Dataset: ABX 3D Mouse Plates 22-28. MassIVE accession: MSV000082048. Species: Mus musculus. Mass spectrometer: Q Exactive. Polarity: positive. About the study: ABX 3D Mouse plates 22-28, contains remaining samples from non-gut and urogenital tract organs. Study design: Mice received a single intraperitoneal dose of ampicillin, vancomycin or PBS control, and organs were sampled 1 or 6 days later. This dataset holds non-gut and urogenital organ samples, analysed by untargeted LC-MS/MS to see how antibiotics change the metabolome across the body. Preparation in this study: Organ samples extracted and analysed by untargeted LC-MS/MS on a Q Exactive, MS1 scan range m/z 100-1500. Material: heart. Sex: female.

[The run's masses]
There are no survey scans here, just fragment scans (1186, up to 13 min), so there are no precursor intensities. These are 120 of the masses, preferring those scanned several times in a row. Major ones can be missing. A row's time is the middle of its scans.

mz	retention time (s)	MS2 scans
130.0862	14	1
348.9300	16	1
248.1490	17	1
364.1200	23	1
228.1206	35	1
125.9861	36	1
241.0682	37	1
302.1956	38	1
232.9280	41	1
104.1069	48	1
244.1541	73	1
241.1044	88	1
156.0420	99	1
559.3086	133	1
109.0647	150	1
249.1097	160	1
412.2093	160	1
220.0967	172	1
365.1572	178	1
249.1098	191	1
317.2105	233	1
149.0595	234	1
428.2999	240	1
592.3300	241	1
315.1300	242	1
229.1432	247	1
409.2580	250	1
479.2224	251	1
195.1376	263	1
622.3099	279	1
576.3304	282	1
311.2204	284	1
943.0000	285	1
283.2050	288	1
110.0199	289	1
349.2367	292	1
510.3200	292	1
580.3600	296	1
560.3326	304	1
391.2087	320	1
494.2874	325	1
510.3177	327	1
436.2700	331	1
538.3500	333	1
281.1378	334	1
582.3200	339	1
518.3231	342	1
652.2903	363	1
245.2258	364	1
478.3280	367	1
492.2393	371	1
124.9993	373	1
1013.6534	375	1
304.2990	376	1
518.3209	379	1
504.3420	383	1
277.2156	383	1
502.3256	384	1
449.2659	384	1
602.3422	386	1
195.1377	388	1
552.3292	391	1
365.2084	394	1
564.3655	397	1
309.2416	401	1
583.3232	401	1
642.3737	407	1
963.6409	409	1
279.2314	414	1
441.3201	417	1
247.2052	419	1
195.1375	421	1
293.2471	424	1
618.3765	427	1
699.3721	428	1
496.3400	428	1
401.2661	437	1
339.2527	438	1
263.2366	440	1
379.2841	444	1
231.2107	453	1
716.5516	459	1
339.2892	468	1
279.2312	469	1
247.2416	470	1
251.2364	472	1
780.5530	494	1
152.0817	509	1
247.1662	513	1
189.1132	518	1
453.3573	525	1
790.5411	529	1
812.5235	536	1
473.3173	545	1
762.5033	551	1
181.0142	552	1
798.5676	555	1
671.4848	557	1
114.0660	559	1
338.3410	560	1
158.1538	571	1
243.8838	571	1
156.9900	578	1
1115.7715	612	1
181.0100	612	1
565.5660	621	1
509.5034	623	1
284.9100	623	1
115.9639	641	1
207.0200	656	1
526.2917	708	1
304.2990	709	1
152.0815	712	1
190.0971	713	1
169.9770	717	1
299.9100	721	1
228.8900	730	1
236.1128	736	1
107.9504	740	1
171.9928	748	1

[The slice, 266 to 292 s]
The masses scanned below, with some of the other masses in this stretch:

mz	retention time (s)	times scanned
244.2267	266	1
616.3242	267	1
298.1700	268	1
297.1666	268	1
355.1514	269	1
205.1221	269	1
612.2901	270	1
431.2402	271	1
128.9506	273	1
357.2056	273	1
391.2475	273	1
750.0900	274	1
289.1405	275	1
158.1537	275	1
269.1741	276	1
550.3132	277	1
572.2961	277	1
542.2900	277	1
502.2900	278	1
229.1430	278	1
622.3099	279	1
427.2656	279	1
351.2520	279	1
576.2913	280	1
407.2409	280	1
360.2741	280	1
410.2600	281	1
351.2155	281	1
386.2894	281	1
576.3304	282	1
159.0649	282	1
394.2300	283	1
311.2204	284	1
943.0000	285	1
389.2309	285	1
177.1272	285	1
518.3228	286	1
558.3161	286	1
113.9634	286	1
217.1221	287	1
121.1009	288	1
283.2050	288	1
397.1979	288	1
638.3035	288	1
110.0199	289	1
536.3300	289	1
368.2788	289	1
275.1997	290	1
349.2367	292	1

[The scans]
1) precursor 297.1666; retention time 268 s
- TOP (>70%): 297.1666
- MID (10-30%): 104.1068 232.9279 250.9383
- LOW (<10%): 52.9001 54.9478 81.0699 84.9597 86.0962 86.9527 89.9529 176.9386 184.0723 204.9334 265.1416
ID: Reads as inorganic or metal-containing ion. A better scan would help confirm this.

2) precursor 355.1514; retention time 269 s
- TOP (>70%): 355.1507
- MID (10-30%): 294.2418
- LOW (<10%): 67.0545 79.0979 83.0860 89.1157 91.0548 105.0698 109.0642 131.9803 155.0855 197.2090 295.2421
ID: Fragments with one fitting formula: 155.0855 C12H11+, 105.0698 C8H9+, 91.0548 C7H7+, 83.0860 C6H11+, 67.0545 C5H7+. No confident formula. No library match.

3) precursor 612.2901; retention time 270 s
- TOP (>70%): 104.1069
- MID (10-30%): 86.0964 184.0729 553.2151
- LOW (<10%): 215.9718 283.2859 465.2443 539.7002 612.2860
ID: Tentative composition C28H48NNaO10P+.
Fragment ions: 612.2860 C28H48NNaO10P+ (precursor) | 553.2151 C25H39NaO10P+ (loss of C3H9N) | 104.1069 C5H14NO+ | 86.0964 C5H12N+

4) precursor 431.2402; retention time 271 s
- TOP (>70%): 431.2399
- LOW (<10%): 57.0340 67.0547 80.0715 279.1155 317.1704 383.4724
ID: Tentative composition C23H36NaO6+. A better scan would help confirm this.

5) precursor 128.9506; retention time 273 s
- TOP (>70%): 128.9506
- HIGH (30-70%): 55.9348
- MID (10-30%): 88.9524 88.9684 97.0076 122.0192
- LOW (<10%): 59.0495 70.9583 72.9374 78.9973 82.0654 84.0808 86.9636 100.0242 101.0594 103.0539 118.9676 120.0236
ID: Reads as inorganic or metal-containing ion.

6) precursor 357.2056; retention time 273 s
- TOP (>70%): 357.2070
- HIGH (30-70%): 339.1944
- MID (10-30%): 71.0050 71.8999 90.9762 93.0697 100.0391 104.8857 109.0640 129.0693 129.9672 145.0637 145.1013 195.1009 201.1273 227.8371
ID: Tentative composition C22H29O4+.
Fragment ions: 357.2070 C22H29O4+ (precursor) | 339.1944 C22H27O3+ (loss of H2O) | 201.1273 C14H17O+ | 195.1009 C11H15O3+ | 145.1013 C11H13+ | 129.0693 C10H9+ | 109.0640 C7H9O+ | 93.0697 C7H9+
Possible structures for C22H28O4 [M+H]+ (probability): CC12CCC3C4=C(CCC3C1(O)CCC2C1=CC(=O)OC1)CC(=O)CC4: 8% | CC12CCC3C4CCC(=O)C=C4CCC3C1C1CC1C2(O)C=CC(=O)O: 7% | not listed: 85%

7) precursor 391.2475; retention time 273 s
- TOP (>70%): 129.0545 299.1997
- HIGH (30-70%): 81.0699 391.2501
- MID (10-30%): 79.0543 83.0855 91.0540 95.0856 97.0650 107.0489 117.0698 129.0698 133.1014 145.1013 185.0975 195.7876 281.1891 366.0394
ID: Tentative composition C23H35O5+.
Fragment ions: 391.2501 C23H35O5+ (precursor) | 299.1997 C20H27O2+ (loss of C3H8O3) | 281.1891 C20H25O+ | 145.1013 C11H13+ | 133.1014 C10H13+ | 129.0698 C10H9+ | 129.0545 C6H9O3+ | 117.0698 C9H9+ | 107.0489 C7H7O+ | 97.0650 C6H9O+ | 95.0856 C7H11+ | 91.0540 C7H7+ | 83.0855 C6H11+ | 81.0699 C6H9+ | 79.0543 C6H7+
Possible structures for C23H34O5 [M+H]+ (probability): C=C1C(=O)C23C(O)CC4C(C)(C)CCC(OC(=O)CC)C4(C)C2CCC1C3O: 24% | C=C1CCC2C(C=C(C)C(=O)C3(O)CC(C)C(O)C3C1OC(=O)CC)C2(C)C: 11% | not listed: 65%

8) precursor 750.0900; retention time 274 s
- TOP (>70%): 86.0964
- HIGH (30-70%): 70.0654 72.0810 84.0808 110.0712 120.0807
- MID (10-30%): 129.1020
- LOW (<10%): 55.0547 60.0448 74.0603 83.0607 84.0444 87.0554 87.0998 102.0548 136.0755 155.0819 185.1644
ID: Fragments with one fitting formula: 155.0819 C7H11N2O2+, 136.0755 C8H10NO+, 129.1020 C6H13N2O+, 120.0807 C8H10N+, 110.0712 C5H8N3+, 102.0548 C4H8NO2+, 86.0964 C5H12N+, 84.0808 C5H10N+, 84.0444 C4H6NO+, 74.0603 C3H8NO+, 72.0810 C4H10N+, 70.0654 C4H8N+, 60.0448 C2H6NO+, 55.0547 C4H7+. No confident formula. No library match.

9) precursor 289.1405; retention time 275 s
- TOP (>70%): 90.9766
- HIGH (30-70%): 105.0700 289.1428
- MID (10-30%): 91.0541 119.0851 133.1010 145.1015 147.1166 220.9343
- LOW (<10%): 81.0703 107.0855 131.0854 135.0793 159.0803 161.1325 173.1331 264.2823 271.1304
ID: Tentative composition C15H22NaO4+.

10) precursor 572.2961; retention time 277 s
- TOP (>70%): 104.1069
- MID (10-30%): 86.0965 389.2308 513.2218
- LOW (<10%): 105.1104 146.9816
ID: Tentative composition C26H48NNaO9P+.
Fragment ions: 513.2218 C23H39NaO9P+ (loss of C3H9N) | 146.9816 C2H5NaO4P+ | 104.1069 C5H14NO+ | 86.0965 C5H12N+

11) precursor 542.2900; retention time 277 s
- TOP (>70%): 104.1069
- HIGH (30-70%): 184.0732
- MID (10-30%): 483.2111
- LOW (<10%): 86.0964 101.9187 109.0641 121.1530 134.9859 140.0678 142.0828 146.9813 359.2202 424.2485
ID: Fragments with one fitting formula: 104.1069 C5H14NO+, 86.0964 C5H12N+. No confident formula. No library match.

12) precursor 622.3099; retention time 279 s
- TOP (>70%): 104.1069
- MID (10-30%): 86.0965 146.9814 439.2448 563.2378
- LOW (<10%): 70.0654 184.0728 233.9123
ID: Tentatively the lipid PC 22:5;O (C30H50NO9P, [M+Na]+).
Fragment ions: 563.2378 C27H41NaO9P+ (loss of C3H9N) | 146.9814 C2H5NaO4P+ | 104.1069 C5H14NO+ | 86.0965 C5H12N+ | 70.0654 C4H8N+

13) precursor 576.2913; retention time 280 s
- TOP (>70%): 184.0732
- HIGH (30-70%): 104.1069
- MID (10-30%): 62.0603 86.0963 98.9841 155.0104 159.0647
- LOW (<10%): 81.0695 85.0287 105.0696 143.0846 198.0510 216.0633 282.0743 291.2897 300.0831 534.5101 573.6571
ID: Fragments with one fitting formula: 104.1069 C5H14NO+, 86.0963 C5H12N+, 62.0603 C2H8NO+. Formula candidates: C27H47NO10P+, score 0.40; C32H43NNaO7+, score 0.09. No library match.

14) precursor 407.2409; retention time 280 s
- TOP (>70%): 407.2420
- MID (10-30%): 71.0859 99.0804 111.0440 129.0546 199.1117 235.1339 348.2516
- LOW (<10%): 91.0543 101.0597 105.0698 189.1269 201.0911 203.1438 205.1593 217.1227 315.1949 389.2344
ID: Tentative composition C23H35O6+. This ion alone may not settle the call.
Fragment ions: 407.2420 C23H35O6+ (precursor) | 315.1949 C20H27O3+ (loss of C3H8O3) | 217.1227 C14H17O2+ | 205.1593 C14H21O+ | 203.1438 C14H19O+ | 201.0911 C13H13O2+ | 199.1117 C14H15O+ | 189.1269 C13H17O+ | 129.0546 C6H9O3+ | 111.0440 C6H7O2+ | 105.0698 C8H9+ | 101.0597 C5H9O2+ | 99.0804 C6H11O+ | 91.0543 C7H7+ | 71.0859 C5H11+

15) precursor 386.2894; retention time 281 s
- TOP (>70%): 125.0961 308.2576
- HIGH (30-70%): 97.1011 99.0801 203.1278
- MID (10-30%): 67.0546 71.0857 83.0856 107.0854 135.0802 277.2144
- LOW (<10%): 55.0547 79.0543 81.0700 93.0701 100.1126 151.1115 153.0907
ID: Tentative composition C21H40NO5+. This ion alone may not settle the call.
Fragment ions: 308.2576 C19H34NO2+ (loss of C2H6O3) | 203.1278 C10H19O4+ | 153.0907 C9H13O2+ | 151.1115 C10H15O+ | 135.0802 C9H11O+ | 125.0961 C8H13O+ | 107.0854 C8H11+ | 100.1126 C6H14N+ | 99.0801 C6H11O+ | 97.1011 C7H13+ | 93.0701 C7H9+ | 83.0856 C6H11+ | 81.0700 C6H9+ | 79.0543 C6H7+ | 71.0857 C5H11+ | 67.0546 C5H7+ | 55.0547 C4H7+

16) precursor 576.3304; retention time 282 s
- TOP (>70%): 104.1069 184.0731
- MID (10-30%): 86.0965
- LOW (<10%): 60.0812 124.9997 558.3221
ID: Ion C28H51NO9P+, likely [M+H]+ of C28H50NO9P; structure open. Likely class: Glycerophospholipids.
Fragment ions: 184.0731 C5H15NO4P+ | 124.9997 C2H6O4P+ | 104.1069 C5H14NO+ | 86.0965 C5H12N+ | 60.0812 C3H10N+

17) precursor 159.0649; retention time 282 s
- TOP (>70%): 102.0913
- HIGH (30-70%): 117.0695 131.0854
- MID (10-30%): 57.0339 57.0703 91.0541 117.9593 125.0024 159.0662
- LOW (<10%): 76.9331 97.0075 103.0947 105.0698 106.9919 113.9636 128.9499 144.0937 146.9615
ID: Tentative composition C7H11O4+. A better scan would help confirm this.

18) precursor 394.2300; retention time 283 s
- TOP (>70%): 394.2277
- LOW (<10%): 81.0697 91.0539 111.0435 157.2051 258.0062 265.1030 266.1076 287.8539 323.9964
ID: Fragments with one fitting formula: 91.0539 C7H7+, 81.0697 C6H9+. No confident formula. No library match.

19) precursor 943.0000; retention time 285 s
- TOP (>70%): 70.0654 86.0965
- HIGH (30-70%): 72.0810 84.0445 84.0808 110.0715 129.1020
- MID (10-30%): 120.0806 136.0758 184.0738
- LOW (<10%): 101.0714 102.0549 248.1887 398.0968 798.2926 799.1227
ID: Fragments with one fitting formula: 136.0758 C8H10NO+, 129.1020 C6H13N2O+, 120.0806 C8H10N+, 110.0715 C5H8N3+, 102.0549 C4H8NO2+, 101.0714 C4H9N2O+, 86.0965 C5H12N+, 84.0808 C5H10N+, 84.0445 C4H6NO+, 72.0810 C4H10N+, 70.0654 C4H8N+. No confident formula. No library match.

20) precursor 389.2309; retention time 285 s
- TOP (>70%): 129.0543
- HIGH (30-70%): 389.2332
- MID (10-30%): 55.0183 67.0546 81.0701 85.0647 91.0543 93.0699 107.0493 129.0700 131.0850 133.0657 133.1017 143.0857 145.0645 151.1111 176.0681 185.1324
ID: Tentative composition C23H33O5+.
Fragment ions: 389.2332 C23H33O5+ (precursor) | 185.1324 C14H17+ | 151.1111 C10H15O+ | 145.0645 C10H9O+ | 143.0857 C11H11+ | 133.1017 C10H13+ | 133.0657 C9H9O+ | 131.0850 C10H11+ | 129.0700 C10H9+ | 129.0543 C6H9O3+ | 107.0493 C7H7O+ | 93.0699 C7H9+ | 91.0543 C7H7+ | 85.0647 C5H9O+ | 81.0701 C6H9+ | 67.0546 C5H7+ | 55.0183 C3H3O+

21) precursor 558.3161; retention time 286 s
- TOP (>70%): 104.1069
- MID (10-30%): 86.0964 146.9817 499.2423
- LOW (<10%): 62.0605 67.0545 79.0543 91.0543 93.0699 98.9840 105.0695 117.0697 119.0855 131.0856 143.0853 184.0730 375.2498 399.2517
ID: Ion C26H50NNaO8P+, likely [M+Na]+ of C26H50NO8P; structure open.
Fragment ions: 499.2423 C23H41NaO8P+ (loss of C3H9N) | 375.2498 C21H36NaO4+ | 146.9817 C2H5NaO4P+ | 143.0853 C11H11+ | 131.0856 C10H11+ | 119.0855 C9H11+ | 117.0697 C9H9+ | 105.0695 C8H9+ | 104.1069 C5H14NO+ | 93.0699 C7H9+ | 91.0543 C7H7+ | 86.0964 C5H12N+ | 79.0543 C6H7+ | 67.0545 C5H7+ | 62.0605 C2H8NO+

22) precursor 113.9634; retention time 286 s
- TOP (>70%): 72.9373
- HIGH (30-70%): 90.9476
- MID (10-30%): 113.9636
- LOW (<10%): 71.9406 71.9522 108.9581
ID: Reads as inorganic or metal-containing ion.

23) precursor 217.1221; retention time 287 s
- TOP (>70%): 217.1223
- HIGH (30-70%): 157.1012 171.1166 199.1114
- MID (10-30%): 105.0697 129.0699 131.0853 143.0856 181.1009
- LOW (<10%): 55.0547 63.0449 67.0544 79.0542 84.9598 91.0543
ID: Ion formula C14H17O2+; adduct and structure open.
Fragment ions: 217.1223 C14H17O2+ (precursor) | 199.1114 C14H15O+ (loss of H2O) | 181.1009 C14H13+ (loss of 2 H2O) | 171.1166 C13H15+ (loss of CH2O2) | 157.1012 C12H13+ (loss of C2H4O2) | 143.0856 C11H11+ (loss of C3H6O2) | 131.0853 C10H11+ (loss of C4H6O2) | 129.0699 C10H9+ (loss of C4H8O2) | 105.0697 C8H9+ | 91.0543 C7H7+ | 79.0542 C6H7+ | 67.0544 C5H7+ | 63.0449 C2H7O2+ | 55.0547 C4H7+

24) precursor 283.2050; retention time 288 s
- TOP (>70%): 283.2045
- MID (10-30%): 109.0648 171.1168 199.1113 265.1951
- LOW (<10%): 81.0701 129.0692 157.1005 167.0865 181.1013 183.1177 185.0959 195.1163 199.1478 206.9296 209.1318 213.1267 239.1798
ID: Ion formula C20H27O+; adduct and structure open.
Fragment ions: 283.2045 C20H27O+ (precursor) | 265.1951 C20H25+ (loss of H2O) | 239.1798 C18H23+ (loss of C2H4O) | 213.1267 C15H17O+ (loss of C5H10) | 209.1318 C16H17+ (loss of C4H10O) | 199.1478 C15H19+ (loss of C5H8O) | 199.1113 C14H15O+ (loss of C6H12) | 195.1163 C15H15+ (loss of C5H12O) | 185.0959 C13H13O+ (loss of C7H14) | 183.1177 C14H15+ | 181.1013 C14H13+ | 171.1168 C13H15+ | 157.1005 C12H13+ | 129.0692 C10H9+ | 109.0648 C7H9O+ | 81.0701 C6H9+

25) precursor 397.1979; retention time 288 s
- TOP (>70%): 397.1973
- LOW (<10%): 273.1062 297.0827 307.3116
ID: Tentative composition C22H30NaO5+.

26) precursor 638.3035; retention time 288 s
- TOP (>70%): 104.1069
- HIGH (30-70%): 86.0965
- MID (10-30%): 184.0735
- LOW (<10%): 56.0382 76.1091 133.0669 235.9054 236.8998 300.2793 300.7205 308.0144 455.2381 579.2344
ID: Fragments with one fitting formula: 104.1069 C5H14NO+, 86.0965 C5H12N+. No confident formula. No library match.

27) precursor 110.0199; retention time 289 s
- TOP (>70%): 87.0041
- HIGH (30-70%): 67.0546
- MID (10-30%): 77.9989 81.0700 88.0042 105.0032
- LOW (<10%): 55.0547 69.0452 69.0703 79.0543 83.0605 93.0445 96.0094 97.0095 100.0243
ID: Reads as inorganic or metal-containing ion. A better scan would help confirm this.

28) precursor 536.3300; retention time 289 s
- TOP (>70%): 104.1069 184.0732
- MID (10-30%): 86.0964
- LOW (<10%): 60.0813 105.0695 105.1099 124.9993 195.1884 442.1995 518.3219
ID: Fragments with one fitting formula: 104.1069 C5H14NO+, 86.0964 C5H12N+. Formula candidates: C28H46N3O7+, score 0.10. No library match.

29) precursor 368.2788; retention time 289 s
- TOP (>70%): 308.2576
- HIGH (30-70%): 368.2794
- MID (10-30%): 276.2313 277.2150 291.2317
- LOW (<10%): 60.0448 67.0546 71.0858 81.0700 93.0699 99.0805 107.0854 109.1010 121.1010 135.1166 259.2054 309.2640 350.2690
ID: Ion formula C21H38NO4+; adduct and structure open.
Fragment ions: 368.2794 C21H38NO4+ (precursor) | 350.2690 C21H36NO3+ (loss of H2O) | 308.2576 C19H34NO2+ (loss of C2H4O2) | 291.2317 C19H31O2+ (loss of C2H7NO2) | 277.2150 C18H29O2+ (loss of C3H9NO2) | 276.2313 C18H30NO+ (loss of C3H8O3) | 259.2054 C18H27O+ | 135.1166 C10H15+ | 121.1010 C9H13+ | 109.1010 C8H13+ | 107.0854 C8H11+ | 99.0805 C6H11O+ | 93.0699 C7H9+ | 81.0700 C6H9+ | 71.0858 C5H11+ | 67.0546 C5H7+ | 60.0448 C2H6NO+

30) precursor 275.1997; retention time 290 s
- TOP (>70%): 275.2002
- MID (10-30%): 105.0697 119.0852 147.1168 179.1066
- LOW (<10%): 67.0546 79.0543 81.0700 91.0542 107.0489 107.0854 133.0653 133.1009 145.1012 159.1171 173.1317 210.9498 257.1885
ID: Ion formula C18H27O2+; adduct and structure open.
Fragment ions: 275.2002 C18H27O2+ (precursor) | 179.1066 C11H15O2+ (loss of C7H12) | 173.1317 C13H17+ | 159.1171 C12H15+ | 147.1168 C11H15+ | 145.1012 C11H13+ | 133.1009 C10H13+ | 133.0653 C9H9O+ | 119.0852 C9H11+ | 107.0854 C8H11+ | 107.0489 C7H7O+ | 105.0697 C8H9+ | 91.0542 C7H7+ | 81.0700 C6H9+ | 79.0543 C6H7+ | 67.0546 C5H7+

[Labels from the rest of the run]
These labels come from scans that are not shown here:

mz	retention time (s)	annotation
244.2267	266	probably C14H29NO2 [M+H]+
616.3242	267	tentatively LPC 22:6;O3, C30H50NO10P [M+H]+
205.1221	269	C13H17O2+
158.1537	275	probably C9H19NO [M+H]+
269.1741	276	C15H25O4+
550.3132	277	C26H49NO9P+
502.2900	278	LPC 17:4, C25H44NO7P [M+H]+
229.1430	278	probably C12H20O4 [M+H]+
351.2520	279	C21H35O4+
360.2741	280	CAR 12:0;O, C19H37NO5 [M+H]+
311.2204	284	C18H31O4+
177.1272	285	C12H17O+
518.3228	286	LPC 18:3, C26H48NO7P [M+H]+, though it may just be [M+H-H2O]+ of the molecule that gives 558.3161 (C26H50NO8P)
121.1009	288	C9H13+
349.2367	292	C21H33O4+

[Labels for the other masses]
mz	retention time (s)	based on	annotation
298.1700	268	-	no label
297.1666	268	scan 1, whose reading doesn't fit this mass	no label
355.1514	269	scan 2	no label
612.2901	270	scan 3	tentatively C28H48NNaO10P+
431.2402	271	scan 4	tentatively C23H36NaO6+
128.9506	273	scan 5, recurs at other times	probably an inorganic or metal-containing ion (perhaps background, or a peak's tail)
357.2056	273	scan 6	tentatively C22H29O4+
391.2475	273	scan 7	tentatively C23H35O5+
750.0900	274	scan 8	no label
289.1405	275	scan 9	tentatively C15H22NaO4+
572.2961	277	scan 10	tentatively C26H48NNaO9P+
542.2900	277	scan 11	no label
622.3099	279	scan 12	tentatively PC 22:5;O, C30H50NO9P [M+Na]+
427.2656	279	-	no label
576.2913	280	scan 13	no label
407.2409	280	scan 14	tentatively C23H35O6+
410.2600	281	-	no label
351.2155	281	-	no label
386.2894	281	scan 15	tentatively C21H40NO5+
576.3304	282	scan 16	probably C28H50NO9P [M+H]+
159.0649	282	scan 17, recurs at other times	tentatively C7H11O4+ (perhaps background, or a peak's tail)
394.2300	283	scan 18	no label
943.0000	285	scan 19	no label
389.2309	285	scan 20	tentatively C23H33O5+
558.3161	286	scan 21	probably C26H50NO8P [M+Na]+
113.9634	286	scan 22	probably an inorganic or metal-containing ion
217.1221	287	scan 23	C14H17O2+
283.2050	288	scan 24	C20H27O+
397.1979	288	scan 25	tentatively C22H30NaO5+
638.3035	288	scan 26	no label
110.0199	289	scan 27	probably an inorganic or metal-containing ion
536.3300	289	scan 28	no label
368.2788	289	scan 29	C21H38NO4+
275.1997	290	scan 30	C18H27O2+